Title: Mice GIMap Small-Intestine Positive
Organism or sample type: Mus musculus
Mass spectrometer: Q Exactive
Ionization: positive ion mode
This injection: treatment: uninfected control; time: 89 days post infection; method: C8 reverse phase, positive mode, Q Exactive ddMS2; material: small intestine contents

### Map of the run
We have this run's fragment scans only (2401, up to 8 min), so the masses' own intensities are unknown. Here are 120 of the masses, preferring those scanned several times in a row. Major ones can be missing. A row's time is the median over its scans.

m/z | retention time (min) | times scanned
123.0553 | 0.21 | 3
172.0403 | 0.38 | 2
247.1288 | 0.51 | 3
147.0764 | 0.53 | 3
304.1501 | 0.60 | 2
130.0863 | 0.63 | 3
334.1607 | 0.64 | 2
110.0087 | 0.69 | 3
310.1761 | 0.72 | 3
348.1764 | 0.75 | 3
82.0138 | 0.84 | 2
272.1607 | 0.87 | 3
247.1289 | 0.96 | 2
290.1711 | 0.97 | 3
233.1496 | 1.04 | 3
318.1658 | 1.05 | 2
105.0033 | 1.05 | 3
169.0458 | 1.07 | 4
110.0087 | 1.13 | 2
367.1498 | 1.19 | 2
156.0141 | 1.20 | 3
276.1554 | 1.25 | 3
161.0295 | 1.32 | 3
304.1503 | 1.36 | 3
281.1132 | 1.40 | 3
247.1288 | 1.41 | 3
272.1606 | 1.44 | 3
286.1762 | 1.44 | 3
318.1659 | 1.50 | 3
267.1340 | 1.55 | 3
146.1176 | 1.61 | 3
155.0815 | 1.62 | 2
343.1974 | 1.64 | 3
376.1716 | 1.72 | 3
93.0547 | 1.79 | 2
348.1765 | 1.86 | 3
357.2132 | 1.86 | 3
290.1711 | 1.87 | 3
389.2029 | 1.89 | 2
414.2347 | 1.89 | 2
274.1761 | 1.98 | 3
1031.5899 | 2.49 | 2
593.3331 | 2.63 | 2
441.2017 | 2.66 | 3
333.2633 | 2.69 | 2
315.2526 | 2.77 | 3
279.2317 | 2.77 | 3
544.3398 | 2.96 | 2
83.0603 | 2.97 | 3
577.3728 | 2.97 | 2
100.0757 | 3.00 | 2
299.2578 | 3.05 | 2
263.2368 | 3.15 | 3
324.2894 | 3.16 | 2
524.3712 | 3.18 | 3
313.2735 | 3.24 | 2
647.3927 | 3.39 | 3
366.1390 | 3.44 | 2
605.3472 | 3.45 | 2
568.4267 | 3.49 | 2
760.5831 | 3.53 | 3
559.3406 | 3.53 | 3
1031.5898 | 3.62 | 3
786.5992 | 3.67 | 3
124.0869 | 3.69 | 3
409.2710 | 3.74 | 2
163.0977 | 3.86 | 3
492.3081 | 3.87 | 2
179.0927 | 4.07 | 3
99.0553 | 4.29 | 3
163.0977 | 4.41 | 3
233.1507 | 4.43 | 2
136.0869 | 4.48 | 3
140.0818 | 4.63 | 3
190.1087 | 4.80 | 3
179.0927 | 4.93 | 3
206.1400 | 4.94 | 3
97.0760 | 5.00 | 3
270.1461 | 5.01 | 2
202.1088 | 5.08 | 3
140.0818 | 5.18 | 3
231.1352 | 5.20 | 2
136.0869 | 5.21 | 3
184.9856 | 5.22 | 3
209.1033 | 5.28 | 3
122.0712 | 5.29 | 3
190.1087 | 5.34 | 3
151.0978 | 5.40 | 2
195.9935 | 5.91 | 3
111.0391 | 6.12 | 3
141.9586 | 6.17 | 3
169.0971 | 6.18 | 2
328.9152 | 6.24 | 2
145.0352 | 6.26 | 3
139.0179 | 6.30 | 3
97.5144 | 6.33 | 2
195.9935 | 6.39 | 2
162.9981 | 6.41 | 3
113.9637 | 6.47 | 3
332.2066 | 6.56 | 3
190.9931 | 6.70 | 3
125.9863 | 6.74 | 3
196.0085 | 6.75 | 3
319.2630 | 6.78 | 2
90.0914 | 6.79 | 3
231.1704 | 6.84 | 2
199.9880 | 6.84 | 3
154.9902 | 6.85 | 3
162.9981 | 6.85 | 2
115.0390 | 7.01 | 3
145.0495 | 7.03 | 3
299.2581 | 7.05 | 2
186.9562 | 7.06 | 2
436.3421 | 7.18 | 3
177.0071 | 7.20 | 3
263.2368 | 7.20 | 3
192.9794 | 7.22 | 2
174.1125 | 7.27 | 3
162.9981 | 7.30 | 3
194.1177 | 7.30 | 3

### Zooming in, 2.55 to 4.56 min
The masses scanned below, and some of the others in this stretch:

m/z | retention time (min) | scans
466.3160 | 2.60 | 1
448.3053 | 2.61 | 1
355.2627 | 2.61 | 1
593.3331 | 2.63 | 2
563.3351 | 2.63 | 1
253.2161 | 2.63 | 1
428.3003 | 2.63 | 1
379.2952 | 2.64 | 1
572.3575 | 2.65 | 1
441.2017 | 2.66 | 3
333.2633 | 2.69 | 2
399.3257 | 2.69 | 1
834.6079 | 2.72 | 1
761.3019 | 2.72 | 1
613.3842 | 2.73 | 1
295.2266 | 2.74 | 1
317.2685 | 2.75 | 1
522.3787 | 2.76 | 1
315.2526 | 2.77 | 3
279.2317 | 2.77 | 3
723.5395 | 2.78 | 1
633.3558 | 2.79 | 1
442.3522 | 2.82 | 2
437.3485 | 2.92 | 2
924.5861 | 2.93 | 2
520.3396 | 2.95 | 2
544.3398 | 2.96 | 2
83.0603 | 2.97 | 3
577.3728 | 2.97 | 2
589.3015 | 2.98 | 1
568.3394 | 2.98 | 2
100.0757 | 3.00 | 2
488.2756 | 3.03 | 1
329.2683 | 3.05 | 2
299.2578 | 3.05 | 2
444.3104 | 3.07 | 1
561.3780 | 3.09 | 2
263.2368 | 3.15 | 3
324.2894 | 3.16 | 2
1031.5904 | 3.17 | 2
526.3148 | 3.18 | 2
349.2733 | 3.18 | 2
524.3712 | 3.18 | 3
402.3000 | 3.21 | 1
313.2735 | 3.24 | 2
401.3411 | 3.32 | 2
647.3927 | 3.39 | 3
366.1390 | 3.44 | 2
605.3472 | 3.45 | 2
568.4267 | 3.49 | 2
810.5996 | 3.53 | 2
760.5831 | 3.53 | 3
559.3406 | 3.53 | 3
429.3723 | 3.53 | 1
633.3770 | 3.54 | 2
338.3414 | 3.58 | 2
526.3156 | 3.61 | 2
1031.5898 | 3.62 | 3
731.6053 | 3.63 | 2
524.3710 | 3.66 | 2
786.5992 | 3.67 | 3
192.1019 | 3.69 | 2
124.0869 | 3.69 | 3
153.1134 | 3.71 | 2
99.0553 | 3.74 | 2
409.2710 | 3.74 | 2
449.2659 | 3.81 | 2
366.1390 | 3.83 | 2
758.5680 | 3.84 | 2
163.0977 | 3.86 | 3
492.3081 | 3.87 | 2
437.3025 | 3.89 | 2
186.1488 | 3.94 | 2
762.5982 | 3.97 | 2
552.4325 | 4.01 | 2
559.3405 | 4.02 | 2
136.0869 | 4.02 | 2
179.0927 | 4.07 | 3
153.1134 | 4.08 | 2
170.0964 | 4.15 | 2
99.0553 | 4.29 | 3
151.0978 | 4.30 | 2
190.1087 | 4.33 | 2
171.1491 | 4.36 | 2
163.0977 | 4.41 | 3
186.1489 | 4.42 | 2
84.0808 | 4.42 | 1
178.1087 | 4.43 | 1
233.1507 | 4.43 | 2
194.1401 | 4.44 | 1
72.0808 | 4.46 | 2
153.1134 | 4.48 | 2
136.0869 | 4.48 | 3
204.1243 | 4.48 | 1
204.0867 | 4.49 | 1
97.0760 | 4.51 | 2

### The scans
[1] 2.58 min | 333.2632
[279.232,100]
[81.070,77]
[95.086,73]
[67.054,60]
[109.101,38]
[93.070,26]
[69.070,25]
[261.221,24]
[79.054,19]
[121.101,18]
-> Likely formula C18H36O5 ([M+H]+, ion C18H37O5+). Class: Fatty Acyls.
Ranked candidates for C18H36O5 [M+H]+: CCCCCC(O)C(O)CC(O)CCCCCCCCC(=O)O (in silico), p=0.05; 9,10,13-trihydroxystearic acid, CCCCCC(O)CCC(O)C(O)CCCCCCCC(=O)O, p=0.04; 9,12,13-trihydroxyoctadecanoic acid, CCCCCC(O)C(O)CCC(O)CCCCCCCC(=O)O (in silico), p=0.03; other, p=0.88
Fragment ions: m/z 67.054 C5H7+; m/z 69.070 C5H9+; m/z 79.054 C6H7+; m/z 81.070 C6H9+; m/z 93.070 C7H9+; m/z 95.086 C7H11+; m/z 109.101 C8H13+; m/z 121.101 C9H13+; m/z 261.221 C18H29O+; m/z 279.232 C18H31O2+ (3 H2O lost)

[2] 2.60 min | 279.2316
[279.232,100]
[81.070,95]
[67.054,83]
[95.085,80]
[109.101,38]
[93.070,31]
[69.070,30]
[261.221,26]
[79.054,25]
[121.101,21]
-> Ion formula C18H31O2+; adduct and structure open. Class: Fatty Acyls.
Fragment ions: m/z 67.054 C5H7+; m/z 69.070 C5H9+; m/z 79.054 C6H7+; m/z 81.070 C6H9+; m/z 93.070 C7H9+; m/z 95.085 C7H11+; m/z 109.101 C8H13+; m/z 121.101 C9H13+; m/z 261.221 C18H29O+ (H2O lost); m/z 279.232 C18H31O2+ precursor

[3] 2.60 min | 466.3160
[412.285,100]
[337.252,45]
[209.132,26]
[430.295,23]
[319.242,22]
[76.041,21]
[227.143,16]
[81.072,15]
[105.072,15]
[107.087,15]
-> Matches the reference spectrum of glycocholic acid. Formula C26H43NO6, ion [M+H]+, structure CC(CCC(=O)NCC(=O)O)C1CCC2C3C(O)CC4CC(O)CCC4(C)C3CC(O)C12C. Class: Steroids and steroid derivatives.
Fragment ions: m/z 209.132 C16H17+; m/z 227.143 C16H19O+; m/z 319.242 C24H31+; m/z 337.252 C24H33O+; m/z 412.285 C26H38NO3+ (3 H2O lost); m/z 430.295 C26H40NO4+ (2 H2O lost)

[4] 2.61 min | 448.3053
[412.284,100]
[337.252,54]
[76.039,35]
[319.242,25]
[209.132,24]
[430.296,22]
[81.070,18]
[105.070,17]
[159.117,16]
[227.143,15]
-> Comes out with scan 3, and the two masses fit one molecule, C26H43NO6, as [M+H]+ there and [M+H-H2O]+ here. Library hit: glycocholic acid; C26H43NO6; [M+H-H2O]+; CC(CCC(=O)NCC(=O)O)C1CCC2C3C(O)CC4CC(O)CCC4(C)C3CC(O)C12C. Compound class: Lipids and lipid-like molecules > Steroids and steroid derivatives.
Fragment ions: m/z 76.039 C2H6NO2+; m/z 81.070 C6H9+; m/z 105.070 C8H9+; m/z 159.117 C12H15+; m/z 209.132 C16H17+; m/z 227.143 C16H19O+; m/z 319.242 C24H31+; m/z 337.252 C24H33O+; m/z 412.284 C26H38NO3+ (2 H2O lost); m/z 430.296 C26H40NO4+ (H2O lost)

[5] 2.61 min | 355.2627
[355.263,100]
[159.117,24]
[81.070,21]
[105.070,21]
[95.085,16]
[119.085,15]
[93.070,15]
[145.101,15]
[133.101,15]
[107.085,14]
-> Ion formula C24H35O2+; adduct and structure open. Class: Steroids and steroid derivatives.
Fragment ions: m/z 81.070 C6H9+; m/z 93.070 C7H9+; m/z 95.085 C7H11+; m/z 105.070 C8H9+; m/z 107.085 C8H11+; m/z 119.085 C9H11+; m/z 133.101 C10H13+; m/z 145.101 C11H13+; m/z 159.117 C12H15+; m/z 355.263 C24H35O2+ precursor

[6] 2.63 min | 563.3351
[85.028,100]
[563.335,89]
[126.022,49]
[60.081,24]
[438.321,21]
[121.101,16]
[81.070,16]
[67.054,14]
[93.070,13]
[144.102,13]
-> Likely formula C27H50N2O8S ([M+H]+, ion C27H51N2O8S+).
Ranked candidates for C27H50N2O8S [M+H]+: C[N+](C)(C)CC(CC(=O)[O-])OC(=O)CCCCCCCC=CCCCCCCCC(=O)NCCS(=O)(=O)O (in silico), p=0.19; other, p=0.81
Fragment ions: m/z 60.081 C3H10N+; m/z 67.054 C5H7+; m/z 81.070 C6H9+; m/z 85.028 C4H5O2+; m/z 93.070 C7H9+; m/z 121.101 C9H13+; m/z 126.022 C2H8NO3S+; m/z 144.102 C7H14NO2+; m/z 438.321 C25H44NO5+; m/z 563.335 C27H51N2O8S+ precursor

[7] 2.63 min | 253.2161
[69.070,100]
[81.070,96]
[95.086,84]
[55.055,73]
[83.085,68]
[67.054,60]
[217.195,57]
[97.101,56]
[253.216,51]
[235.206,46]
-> Ion formula C16H29O2+; adduct and structure open. Class: Fatty Acyls.
Fragment ions: m/z 55.055 C4H7+; m/z 67.054 C5H7+; m/z 69.070 C5H9+; m/z 81.070 C6H9+; m/z 83.085 C6H11+; m/z 95.086 C7H11+; m/z 97.101 C7H13+; m/z 217.195 C16H25+ (2 H2O lost); m/z 235.206 C16H27O+ (H2O lost); m/z 253.216 C16H29O2+ precursor

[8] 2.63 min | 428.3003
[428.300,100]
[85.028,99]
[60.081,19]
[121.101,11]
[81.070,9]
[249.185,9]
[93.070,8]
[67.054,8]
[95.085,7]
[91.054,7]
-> Level 3: CAR 16:2;O2 | C23H41NO6 | [M+H]+.
Fragment ions: m/z 60.081 C3H10N+; m/z 67.054 C5H7+; m/z 81.070 C6H9+; m/z 85.028 C4H5O2+; m/z 91.054 C7H7+; m/z 93.070 C7H9+; m/z 95.085 C7H11+; m/z 121.101 C9H13+; m/z 249.185 C16H25O2+; m/z 428.300 C23H42NO6+ precursor

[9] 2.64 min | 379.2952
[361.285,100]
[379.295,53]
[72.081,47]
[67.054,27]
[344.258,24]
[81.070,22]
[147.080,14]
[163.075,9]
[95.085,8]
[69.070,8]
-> Likely formula C22H38N2O3 ([M+H]+, ion C22H39N2O3+).
Fragment ions: m/z 67.054 C5H7+; m/z 69.070 C5H9+; m/z 72.081 C4H10N+; m/z 81.070 C6H9+; m/z 95.085 C7H11+; m/z 147.080 C10H11O+; m/z 163.075 C10H11O2+; m/z 344.258 C22H34NO2+ (H2O + NH3 lost); m/z 361.285 C22H37N2O2+ (H2O lost); m/z 379.295 C22H39N2O3+ precursor

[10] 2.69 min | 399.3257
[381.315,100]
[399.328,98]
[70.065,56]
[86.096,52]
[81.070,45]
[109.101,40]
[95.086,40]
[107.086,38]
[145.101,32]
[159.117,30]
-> Neutral losses: H2O to 381.315. Low-mass fragments fit 159.117 C12H15+, 145.101 C11H13+, 109.101 C8H13+, 107.086 C8H11+, 95.086 C7H11+, 86.096 C5H12N+, 81.070 C6H9+, 70.065 C4H8N+. Possible markers: 86.096 (leucine or isoleucine immonium), 70.065 (proline immonium). No confident formula. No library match.

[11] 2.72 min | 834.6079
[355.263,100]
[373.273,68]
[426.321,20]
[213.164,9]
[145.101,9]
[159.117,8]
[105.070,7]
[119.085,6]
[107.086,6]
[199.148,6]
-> [2M+NH4]+ of C24H40O5; best candidate, uncertain: cholic acid, CC(CCC(=O)O)C1CCC2C3C(O)CC4CC(O)CCC4(C)C3CC(O)C12C. Class: Steroids and steroid derivatives. Another ion of the same compound would help confirm this.
Fragment ions: m/z 105.070 C8H9+; m/z 107.086 C8H11+; m/z 119.085 C9H11+; m/z 145.101 C11H13+; m/z 159.117 C12H15+; m/z 199.148 C15H19+; m/z 213.164 C16H21+; m/z 355.263 C24H35O2+; m/z 373.273 C24H37O3+; m/z 426.321 C24H44NO5+

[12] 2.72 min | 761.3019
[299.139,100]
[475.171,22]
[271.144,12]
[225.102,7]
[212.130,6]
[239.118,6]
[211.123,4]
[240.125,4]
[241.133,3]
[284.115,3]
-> Likely formula C39H44N4O12 ([M+H]+, ion C39H45N4O12+).
Ranked candidates for C39H44N4O12 [M+H]+: Bilirubin glucuronide, C=CC1=C(C)C(=Cc2[nH]c(Cc3[nH]c(C=C4NC(=O)C(C)=C4C=C)c(C)c3CCC(=O)O)c(CCC(=O)OC3OC(C(=O)O)C(O)C(O)C3O)c2C)NC1=O, p=0.27; mono(glucosyluronic acid)bilirubin, C=CC1=C(C)C(=Cc2[nH]c(Cc3[nH]c(C=C4NC(=O)C(C)=C4C=C)c(C)c3CCC(=O)OC3OC(C(=O)O)C(O)C(O)C3O)c(CCC(=O)O)c2C)NC1=O, p=0.24; C=CC1=C(C)C(=Cc2[nH]c(Cc3[nH]c(C=C4NC(=O)C(C)=C4C=C)c(C)c3CCC(=O)OC3C(O)C(O)OC(C(=O)O)C3O)c(CCC(=O)O)c2C)NC1=O, p=0.06; C=CC1=C(C)C(=Cc2[nH]c(Cc3[nH]c(C=C4NC(=O)C(C)=C4C=C)c(C)c3CCC(=O)O)c(CCC(=O)OC3C(O)C(O)OC(C(=O)O)C3O)c2C)NC1=O, p=0.06; C=CC1=C(C)C(=Cc2[nH]c(Cc3[nH]c(C=C4NC(=O)C(C)=C4C=C)c(C)c3CCC(=O)O)c(CCC(=O)OC3C(O)OC(C(=O)O)C(O)C3O)c2C)NC1=O, p=0.04; other, p=0.33
Fragment ions: m/z 211.123 C14H15N2+; m/z 225.102 C14H13N2O+; m/z 239.118 C15H15N2O+; m/z 271.144 C16H19N2O2+; m/z 299.139 C17H19N2O3+; m/z 475.171 C23H27N2O9+

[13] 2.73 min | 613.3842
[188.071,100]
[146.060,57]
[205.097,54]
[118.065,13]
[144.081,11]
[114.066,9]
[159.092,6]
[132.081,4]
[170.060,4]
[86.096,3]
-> Ion formula probably C35H53N2O7+. Another ion of the same compound would help confirm this.
Fragment ions: m/z 118.065 C8H8N+; m/z 132.081 C9H10N+; m/z 144.081 C10H10N+; m/z 146.060 C9H8NO+; m/z 159.092 C10H11N2+; m/z 188.071 C11H10NO2+; m/z 205.097 C11H13N2O2+

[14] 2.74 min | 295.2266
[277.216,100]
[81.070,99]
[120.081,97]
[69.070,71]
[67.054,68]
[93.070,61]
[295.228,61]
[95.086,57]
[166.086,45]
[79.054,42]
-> Neutral losses: H2O to 277.216. Low-mass fragments fit 95.086 C7H11+, 93.070 C7H9+, 81.070 C6H9+, 79.054 C6H7+, 69.070 C5H9+, 67.054 C5H7+. No confident formula. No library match.

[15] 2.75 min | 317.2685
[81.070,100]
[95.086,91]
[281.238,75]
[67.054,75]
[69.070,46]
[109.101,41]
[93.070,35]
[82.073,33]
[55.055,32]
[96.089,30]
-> Low-mass fragments fit 109.101 C8H13+, 95.086 C7H11+, 93.070 C7H9+, 81.070 C6H9+, 69.070 C5H9+, 67.054 C5H7+, 55.055 C4H7+. No confident formula. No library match.

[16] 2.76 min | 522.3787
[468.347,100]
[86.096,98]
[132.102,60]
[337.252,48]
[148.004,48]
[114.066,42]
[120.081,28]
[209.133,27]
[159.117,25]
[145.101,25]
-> [M+H]+ of C30H51NO6; probably Leucocholic acid, CC(C)CC(NC(=O)CCC(C)C1CCC2C3C(O)CC4CC(O)CCC4(C)C3CC(O)C12C)C(=O)O or a near isomer. Class: Steroids and steroid derivatives.
Fragment ions: m/z 86.096 C5H12N+; m/z 120.081 C8H10N+; m/z 132.102 C6H14NO2+; m/z 145.101 C11H13+; m/z 159.117 C12H15+; m/z 209.133 C16H17+; m/z 468.347 C30H46NO3+ (3 H2O lost)

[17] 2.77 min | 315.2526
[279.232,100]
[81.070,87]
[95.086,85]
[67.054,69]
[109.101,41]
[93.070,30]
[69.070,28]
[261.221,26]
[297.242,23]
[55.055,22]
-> Appears at about the same time as scan 1, and together they fit one molecule, C18H36O5, as [M+H]+ there and [M+H-H2O]+ here. Without that clue: Tentatively the lipid FA 18:1;O2 (C18H34O4, [M+H]+).
Fragment ions: m/z 55.055 C4H7+; m/z 67.054 C5H7+; m/z 69.070 C5H9+; m/z 81.070 C6H9+; m/z 93.070 C7H9+; m/z 95.086 C7H11+; m/z 109.101 C8H13+; m/z 261.221 C18H29O+ (3 H2O lost); m/z 279.232 C18H31O2+ (2 H2O lost); m/z 297.242 C18H33O3+ (H2O lost)

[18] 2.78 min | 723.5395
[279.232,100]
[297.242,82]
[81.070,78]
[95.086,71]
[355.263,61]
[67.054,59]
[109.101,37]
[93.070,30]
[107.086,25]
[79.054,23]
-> Ranked ion formulas (unconfirmed): C42H75O9+ 0.82. Top candidate: [M+H]+ of C42H74O9. Assuming C42H75O9+: peaks explained: 355.263 C24H35O2+, 297.242 C18H33O3+, 279.232 C18H31O2+, 109.101 C8H13+, 107.086 C8H11+, 95.086 C7H11+, 93.070 C7H9+, 81.070 C6H9+, 79.054 C6H7+, 67.054 C5H7+. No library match.

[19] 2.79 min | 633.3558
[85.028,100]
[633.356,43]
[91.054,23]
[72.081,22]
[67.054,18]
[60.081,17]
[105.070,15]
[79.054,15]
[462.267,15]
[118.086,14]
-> Low-mass fragments fit 118.086 C5H12NO2+, 105.070 C8H9+, 91.054 C7H7+, 85.028 C4H5O2+, 79.054 C6H7+, 72.081 C4H10N+, 67.054 C5H7+, 60.081 C3H10N+. Possible markers: 91.054 (benzyl or tropylium), 85.028 (the acylcarnitine marker). Ranked ion formulas (unconfirmed): C34H53N2O7S+ 0.24. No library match.

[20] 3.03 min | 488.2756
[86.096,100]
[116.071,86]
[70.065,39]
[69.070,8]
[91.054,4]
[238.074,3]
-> Ion formula probably C26H38N3O6+. Class: Carboxylic acids and derivatives.
Fragment ions: m/z 69.070 C5H9+; m/z 70.065 C4H8N+; m/z 86.096 C5H12N+; m/z 91.054 C7H7+; m/z 116.071 C5H10NO2+

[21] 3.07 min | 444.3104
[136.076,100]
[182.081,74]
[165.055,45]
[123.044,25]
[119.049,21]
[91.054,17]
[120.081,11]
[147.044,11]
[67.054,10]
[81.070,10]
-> Tentatively the lipid FA 18:2 amide of tyrosine (C27H41NO4, [M+H]+).
Fragment ions: m/z 67.054 C5H7+; m/z 81.070 C6H9+; m/z 91.054 C7H7+; m/z 119.049 C8H7O+; m/z 120.081 C8H10N+; m/z 123.044 C7H7O2+; m/z 136.076 C8H10NO+; m/z 147.044 C9H7O2+; m/z 165.055 C9H9O3+; m/z 182.081 C9H12NO3+

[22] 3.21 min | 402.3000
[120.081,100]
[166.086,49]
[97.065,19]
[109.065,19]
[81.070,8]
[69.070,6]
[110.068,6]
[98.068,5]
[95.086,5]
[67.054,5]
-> Tentatively the lipid FA 16:1 amide of phenylalanine (C25H39NO3, [M+H]+).
Fragment ions: m/z 67.054 C5H7+; m/z 69.070 C5H9+; m/z 81.070 C6H9+; m/z 95.086 C7H11+; m/z 97.065 C6H9O+; m/z 109.065 C7H9O+; m/z 120.081 C8H10N+; m/z 166.086 C9H12NO2+

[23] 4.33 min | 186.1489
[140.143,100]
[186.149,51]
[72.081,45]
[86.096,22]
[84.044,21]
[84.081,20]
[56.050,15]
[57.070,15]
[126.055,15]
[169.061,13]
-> Likely formula C10H19NO2 ([M+H]+, ion C10H20NO2+).
Ranked candidates for C10H19NO2 [M+H]+: 3-methyl-2-(pent-4-enylamino)butanoic acid, C=CCCCNC(C(=O)O)C(C)C, p=0.06; 2-(cyclopentylamino)-3-methylbutanoic acid, CC(C)C(NC1CCCC1)C(=O)O, p=0.05; 3-methyl-2-(3-methylbut-2-enylamino)butanoic acid, CC(C)=CCNC(C(=O)O)C(C)C, p=0.04; other, p=0.85
Fragment ions: m/z 56.050 C3H6N+; m/z 57.070 C4H9+; m/z 72.081 C4H10N+; m/z 84.044 C4H6NO+; m/z 84.081 C5H10N+; m/z 86.096 C5H12N+; m/z 140.143 C9H18N+ (CH2O2 lost); m/z 186.149 C10H20NO2+ precursor

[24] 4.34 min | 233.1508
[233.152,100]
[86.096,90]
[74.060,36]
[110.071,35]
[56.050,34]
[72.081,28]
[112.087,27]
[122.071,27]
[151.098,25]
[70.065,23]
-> Ion formula probably C11H17N6+. Another ion of the same compound would help confirm this.
Fragment ions: m/z 56.050 C3H6N+; m/z 70.065 C4H8N+; m/z 72.081 C4H10N+; m/z 86.096 C5H12N+; m/z 110.071 C5H8N3+; m/z 112.087 C5H10N3+; m/z 122.071 C6H8N3+; m/z 151.098 C7H11N4+ (C4H6N2 lost); m/z 233.152 C11H17N6+ precursor

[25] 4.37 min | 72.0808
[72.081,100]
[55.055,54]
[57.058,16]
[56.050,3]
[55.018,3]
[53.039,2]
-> Ion formula C4H10N+; adduct and structure open.
Fragment ions: m/z 55.055 C4H7+ (NH3 lost); m/z 56.050 C3H6N+ (CH4 lost); m/z 72.081 C4H10N+ precursor

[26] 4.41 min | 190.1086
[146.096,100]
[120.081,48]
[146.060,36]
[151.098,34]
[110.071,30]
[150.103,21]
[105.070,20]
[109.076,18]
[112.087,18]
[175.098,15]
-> Likely formula C9H11N5 ([M+H]+, ion C9H12N5+). A better scan would help confirm this.
Ranked candidates for C9H11N5 [M+H]+: 4-methyl-6-(2-methylimidazol-1-yl)pyrimidin-2-amine, Cc1cc(-n2ccnc2C)nc(N)n1, p=0.13; other, p=0.87
Fragment ions: m/z 109.076 C6H9N2+ (C3H3N3 lost); m/z 110.071 C5H8N3+ (C4H4N2 lost); m/z 112.087 C5H10N3+ (C4H2N2 lost); m/z 150.103 C8H12N3+ (CN2 lost); m/z 151.098 C7H11N4+ (C2HN lost)

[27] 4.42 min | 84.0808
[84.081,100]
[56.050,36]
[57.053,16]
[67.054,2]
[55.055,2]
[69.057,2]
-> Likely formula C5H9N ([M+H]+, ion C5H10N+).
Fragment ions: m/z 55.055 C4H7+ (CH3N lost); m/z 56.050 C3H6N+ (C2H4 lost); m/z 67.054 C5H7+ (NH3 lost); m/z 84.081 C5H10N+ precursor

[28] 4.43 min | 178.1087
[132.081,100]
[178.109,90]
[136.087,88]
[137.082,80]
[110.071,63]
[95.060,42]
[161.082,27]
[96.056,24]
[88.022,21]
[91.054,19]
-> Ion formula C8H12N5+; adduct and structure open.
Fragment ions: m/z 95.060 C5H7N2+ (C3H5N3 lost); m/z 96.056 C4H6N3+ (C4H6N2 lost); m/z 110.071 C5H8N3+ (C3H4N2 lost); m/z 136.087 C7H10N3+ (CH2N2 lost); m/z 137.082 C6H9N4+ (C2H3N lost); m/z 161.082 C8H9N4+ (NH3 lost); m/z 178.109 C8H12N5+ precursor

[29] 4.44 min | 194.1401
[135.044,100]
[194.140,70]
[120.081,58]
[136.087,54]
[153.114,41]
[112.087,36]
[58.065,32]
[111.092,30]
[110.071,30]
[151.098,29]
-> Ion formula probably C9H16N5+.
Fragment ions: m/z 58.065 C3H8N+; m/z 110.071 C5H8N3+ (C4H8N2 lost); m/z 111.092 C6H11N2+ (C3H5N3 lost); m/z 112.087 C5H10N3+ (C4H6N2 lost); m/z 136.087 C7H10N3+ (C2H6N2 lost); m/z 151.098 C7H11N4+ (C2H5N lost); m/z 153.114 C7H13N4+ (C2H3N lost); m/z 194.140 C9H16N5+ precursor

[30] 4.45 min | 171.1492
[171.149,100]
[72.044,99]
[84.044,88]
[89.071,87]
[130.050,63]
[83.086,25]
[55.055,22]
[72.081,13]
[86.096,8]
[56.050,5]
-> Ion formula probably C9H19N2O+.
Fragment ions: m/z 55.055 C4H7+; m/z 56.050 C3H6N+; m/z 72.044 C3H6NO+ (C6H13N lost); m/z 72.081 C4H10N+ (C5H9NO lost); m/z 83.086 C6H11+ (C3H8N2O lost); m/z 84.044 C4H6NO+ (C5H13N lost); m/z 86.096 C5H12N+ (C4H7NO lost); m/z 89.071 C3H9N2O+ (C6H10 lost); m/z 171.149 C9H19N2O+ precursor

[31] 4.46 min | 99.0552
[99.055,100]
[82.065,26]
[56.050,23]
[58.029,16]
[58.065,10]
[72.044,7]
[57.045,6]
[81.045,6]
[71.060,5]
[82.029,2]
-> Ion formula C4H7N2O+; adduct and structure open.
Fragment ions: m/z 56.050 C3H6N+ (HNCO lost); m/z 57.045 C2H5N2+ (C2H2O lost); m/z 58.029 C2H4NO+ (C2H3N lost); m/z 71.060 C3H7N2+ (CO lost); m/z 72.044 C3H6NO+ (HCN lost); m/z 81.045 C4H5N2+ (H2O lost); m/z 82.029 C4H4NO+ (NH3 lost); m/z 99.055 C4H7N2O+ precursor

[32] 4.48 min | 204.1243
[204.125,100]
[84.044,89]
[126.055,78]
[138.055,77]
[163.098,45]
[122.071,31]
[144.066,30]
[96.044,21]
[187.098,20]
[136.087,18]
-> Ion formula probably C10H14N5+. A better scan would help confirm this.
Fragment ions: m/z 122.071 C6H8N3+ (C4H6N2 lost); m/z 136.087 C7H10N3+ (C3H4N2 lost); m/z 163.098 C8H11N4+ (C2H3N lost); m/z 187.098 C10H11N4+ (NH3 lost); m/z 204.125 C10H14N5+ precursor

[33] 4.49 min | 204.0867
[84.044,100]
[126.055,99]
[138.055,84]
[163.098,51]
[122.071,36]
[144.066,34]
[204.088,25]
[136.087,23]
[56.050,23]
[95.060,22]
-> Tentatively N-acetylglucosamine, CC(=O)NC1C(O)OC(CO)C(O)C1O or a related isomer (C8H15NO6, [M+H-H2O]+). Class: Organooxygen compounds.
Ranked candidates for C8H15NO6 [M+H-H2O]+: N-acetylglucosamine, CC(=O)NC1C(O)OC(CO)C(O)C1O, p=0.31; N-Acetyl-D-Mannosamine, CC(=O)NC(C=O)C(O)C(O)C(O)CO, p=0.09; other, p=0.60
Fragment ions: m/z 56.050 C3H6N+; m/z 84.044 C4H6NO+; m/z 126.055 C6H8NO2+ (C2H6O3 lost); m/z 138.055 C7H8NO2+; m/z 144.066 C6H10NO3+ (C2H4O2 lost); m/z 204.088 C8H14NO5+ precursor

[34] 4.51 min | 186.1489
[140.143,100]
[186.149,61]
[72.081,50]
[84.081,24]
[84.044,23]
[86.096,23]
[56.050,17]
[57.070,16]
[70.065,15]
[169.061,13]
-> Likely formula C10H19NO2 ([M+H]+, ion C10H20NO2+).
Ranked candidates for C10H19NO2 [M+H]+: 3-methyl-2-(pent-4-enylamino)butanoic acid, C=CCCCNC(C(=O)O)C(C)C, p=0.06; 2-(cyclopentylamino)-3-methylbutanoic acid, CC(C)C(NC1CCCC1)C(=O)O, p=0.05; 3-methyl-2-(3-methylbut-2-enylamino)butanoic acid, CC(C)=CCNC(C(=O)O)C(C)C, p=0.04; other, p=0.85
Fragment ions: m/z 56.050 C3H6N+; m/z 57.070 C4H9+; m/z 70.065 C4H8N+; m/z 72.081 C4H10N+; m/z 84.044 C4H6NO+; m/z 84.081 C5H10N+; m/z 86.096 C5H12N+; m/z 140.143 C9H18N+ (CH2O2 lost); m/z 186.149 C10H20NO2+ precursor

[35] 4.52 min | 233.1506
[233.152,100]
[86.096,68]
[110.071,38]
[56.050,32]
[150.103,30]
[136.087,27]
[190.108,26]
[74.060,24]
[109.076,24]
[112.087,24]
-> Ion formula probably C11H17N6+. Another ion of the same compound would help confirm this.
Fragment ions: m/z 56.050 C3H6N+; m/z 86.096 C5H12N+; m/z 109.076 C6H9N2+; m/z 110.071 C5H8N3+; m/z 112.087 C5H10N3+; m/z 136.087 C7H10N3+ (C4H7N3 lost); m/z 150.103 C8H12N3+ (C3H5N3 lost); m/z 190.108 C9H12N5+ (C2H5N lost); m/z 233.152 C11H17N6+ precursor

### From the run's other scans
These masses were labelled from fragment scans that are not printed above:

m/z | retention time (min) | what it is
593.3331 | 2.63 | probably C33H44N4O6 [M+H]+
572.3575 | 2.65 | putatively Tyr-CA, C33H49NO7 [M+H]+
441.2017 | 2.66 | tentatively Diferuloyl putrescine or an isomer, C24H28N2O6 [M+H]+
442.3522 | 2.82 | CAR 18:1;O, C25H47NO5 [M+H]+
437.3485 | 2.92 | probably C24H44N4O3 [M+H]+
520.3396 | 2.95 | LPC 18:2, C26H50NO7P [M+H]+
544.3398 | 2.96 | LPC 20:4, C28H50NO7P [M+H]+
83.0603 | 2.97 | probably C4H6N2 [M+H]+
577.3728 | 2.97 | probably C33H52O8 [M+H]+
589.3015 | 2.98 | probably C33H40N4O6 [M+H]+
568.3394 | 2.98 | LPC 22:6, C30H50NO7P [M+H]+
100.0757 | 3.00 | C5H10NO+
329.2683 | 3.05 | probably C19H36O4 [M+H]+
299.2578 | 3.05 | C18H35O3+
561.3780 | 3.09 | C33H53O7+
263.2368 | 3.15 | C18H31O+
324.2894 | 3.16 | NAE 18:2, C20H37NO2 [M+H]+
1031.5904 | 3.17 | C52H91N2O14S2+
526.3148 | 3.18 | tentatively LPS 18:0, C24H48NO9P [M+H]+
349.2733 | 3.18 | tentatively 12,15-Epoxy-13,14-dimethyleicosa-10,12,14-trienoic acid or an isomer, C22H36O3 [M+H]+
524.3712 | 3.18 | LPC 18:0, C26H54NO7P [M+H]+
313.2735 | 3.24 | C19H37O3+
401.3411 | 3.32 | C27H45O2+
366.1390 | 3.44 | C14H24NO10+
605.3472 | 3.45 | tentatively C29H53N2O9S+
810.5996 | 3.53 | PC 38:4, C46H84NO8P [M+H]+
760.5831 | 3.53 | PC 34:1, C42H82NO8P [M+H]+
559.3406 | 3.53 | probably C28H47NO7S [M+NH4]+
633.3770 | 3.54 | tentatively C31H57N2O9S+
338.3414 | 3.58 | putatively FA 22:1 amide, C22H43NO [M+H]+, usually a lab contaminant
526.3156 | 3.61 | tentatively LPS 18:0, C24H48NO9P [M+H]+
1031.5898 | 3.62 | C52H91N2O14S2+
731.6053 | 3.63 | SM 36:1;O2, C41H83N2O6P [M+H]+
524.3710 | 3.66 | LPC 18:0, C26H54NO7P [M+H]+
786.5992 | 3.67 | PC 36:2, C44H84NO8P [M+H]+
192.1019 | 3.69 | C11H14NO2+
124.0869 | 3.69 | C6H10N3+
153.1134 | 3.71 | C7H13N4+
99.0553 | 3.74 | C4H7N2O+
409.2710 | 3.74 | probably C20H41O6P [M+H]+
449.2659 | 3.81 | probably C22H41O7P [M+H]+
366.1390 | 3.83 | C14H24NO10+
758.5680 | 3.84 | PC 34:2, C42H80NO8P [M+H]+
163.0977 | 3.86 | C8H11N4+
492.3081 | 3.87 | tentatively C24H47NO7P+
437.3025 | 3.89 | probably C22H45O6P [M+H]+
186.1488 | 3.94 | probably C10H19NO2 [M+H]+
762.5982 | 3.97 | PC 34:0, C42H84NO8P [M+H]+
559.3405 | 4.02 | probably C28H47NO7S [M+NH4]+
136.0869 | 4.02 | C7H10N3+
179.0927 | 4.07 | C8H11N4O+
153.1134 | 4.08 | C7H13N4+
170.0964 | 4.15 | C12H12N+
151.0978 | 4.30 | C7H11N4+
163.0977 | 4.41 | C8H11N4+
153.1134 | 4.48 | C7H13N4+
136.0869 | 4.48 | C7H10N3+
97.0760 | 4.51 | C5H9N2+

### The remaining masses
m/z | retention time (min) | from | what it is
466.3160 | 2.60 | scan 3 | putatively glycocholic acid, C26H43NO6 [M+H]+
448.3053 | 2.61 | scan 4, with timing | probably [M+H-H2O]+ of the molecule that gives 466.3160 (putatively glycocholic acid)
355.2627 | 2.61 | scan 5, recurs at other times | C24H35O2+ (perhaps background, or a peak's tail)
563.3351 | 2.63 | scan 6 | probably C27H50N2O8S [M+H]+
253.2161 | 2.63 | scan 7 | C16H29O2+
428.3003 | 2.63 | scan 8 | CAR 16:2;O2, C23H41NO6 [M+H]+
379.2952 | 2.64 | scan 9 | probably C22H38N2O3 [M+H]+
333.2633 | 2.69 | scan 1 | probably C18H36O5 [M+H]+
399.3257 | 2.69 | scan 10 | no label
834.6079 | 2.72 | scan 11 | tentatively cholic acid, C24H40O5 [2M+NH4]+
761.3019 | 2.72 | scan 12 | probably C39H44N4O12 [M+H]+
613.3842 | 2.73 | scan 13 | tentatively C35H53N2O7+
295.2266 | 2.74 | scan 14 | no label
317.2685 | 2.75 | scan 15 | no label
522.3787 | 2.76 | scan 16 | likely Leucocholic acid or an isomer, C30H51NO6 [M+H]+
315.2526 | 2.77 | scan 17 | tentatively FA 18:1;O2, C18H34O4 [M+H]+
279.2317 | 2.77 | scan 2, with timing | probably [M+H-2H2O]+ of the molecule that gives 315.2526 (tentatively FA 18:1;O2)
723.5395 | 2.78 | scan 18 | no label
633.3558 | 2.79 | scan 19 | no label
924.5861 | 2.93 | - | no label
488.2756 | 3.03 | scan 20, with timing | tentatively C26H38N3O6+, though it may just be [M+2Na-H]+ of the molecule that gives 444.3104 (tentatively FA 18:2 amide of tyrosine)
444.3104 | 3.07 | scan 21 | tentatively FA 18:2 amide of tyrosine, C27H41NO4 [M+H]+
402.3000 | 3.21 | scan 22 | tentatively FA 16:1 amide of phenylalanine, C25H39NO3 [M+H]+
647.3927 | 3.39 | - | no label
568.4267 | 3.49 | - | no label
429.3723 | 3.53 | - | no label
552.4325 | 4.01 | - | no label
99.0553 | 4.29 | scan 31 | C4H7N2O+
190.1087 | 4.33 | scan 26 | probably C9H11N5 [M+H]+
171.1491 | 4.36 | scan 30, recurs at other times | tentatively C9H19N2O+ (perhaps background, or a peak's tail)
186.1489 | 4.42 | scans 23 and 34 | probably C10H19NO2 [M+H]+
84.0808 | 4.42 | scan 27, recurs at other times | probably C5H9N [M+H]+ (perhaps background, or a peak's tail)
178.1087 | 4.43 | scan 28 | C8H12N5+
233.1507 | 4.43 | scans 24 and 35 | tentatively C11H17N6+
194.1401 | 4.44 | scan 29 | tentatively C9H16N5+
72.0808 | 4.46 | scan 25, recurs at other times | C4H10N+ (perhaps background, or a peak's tail)
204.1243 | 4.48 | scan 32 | tentatively C10H14N5+
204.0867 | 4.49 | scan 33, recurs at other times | tentatively N-acetylglucosamine or an isomer, C8H15NO6 [M+H-H2O]+ (perhaps background, or a peak's tail)

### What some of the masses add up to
- At 2.60 min, 2 masses probably come from one molecule, putatively glycocholic acid (C26H43NO6): 466.3160 [M+H]+ and 448.3053 [M+H-H2O]+.
- At 2.77 min, 2 masses probably come from one molecule, tentatively FA 18:1;O2 (C18H34O4): 315.2526 [M+H]+ and 279.2317 [M+H-2H2O]+.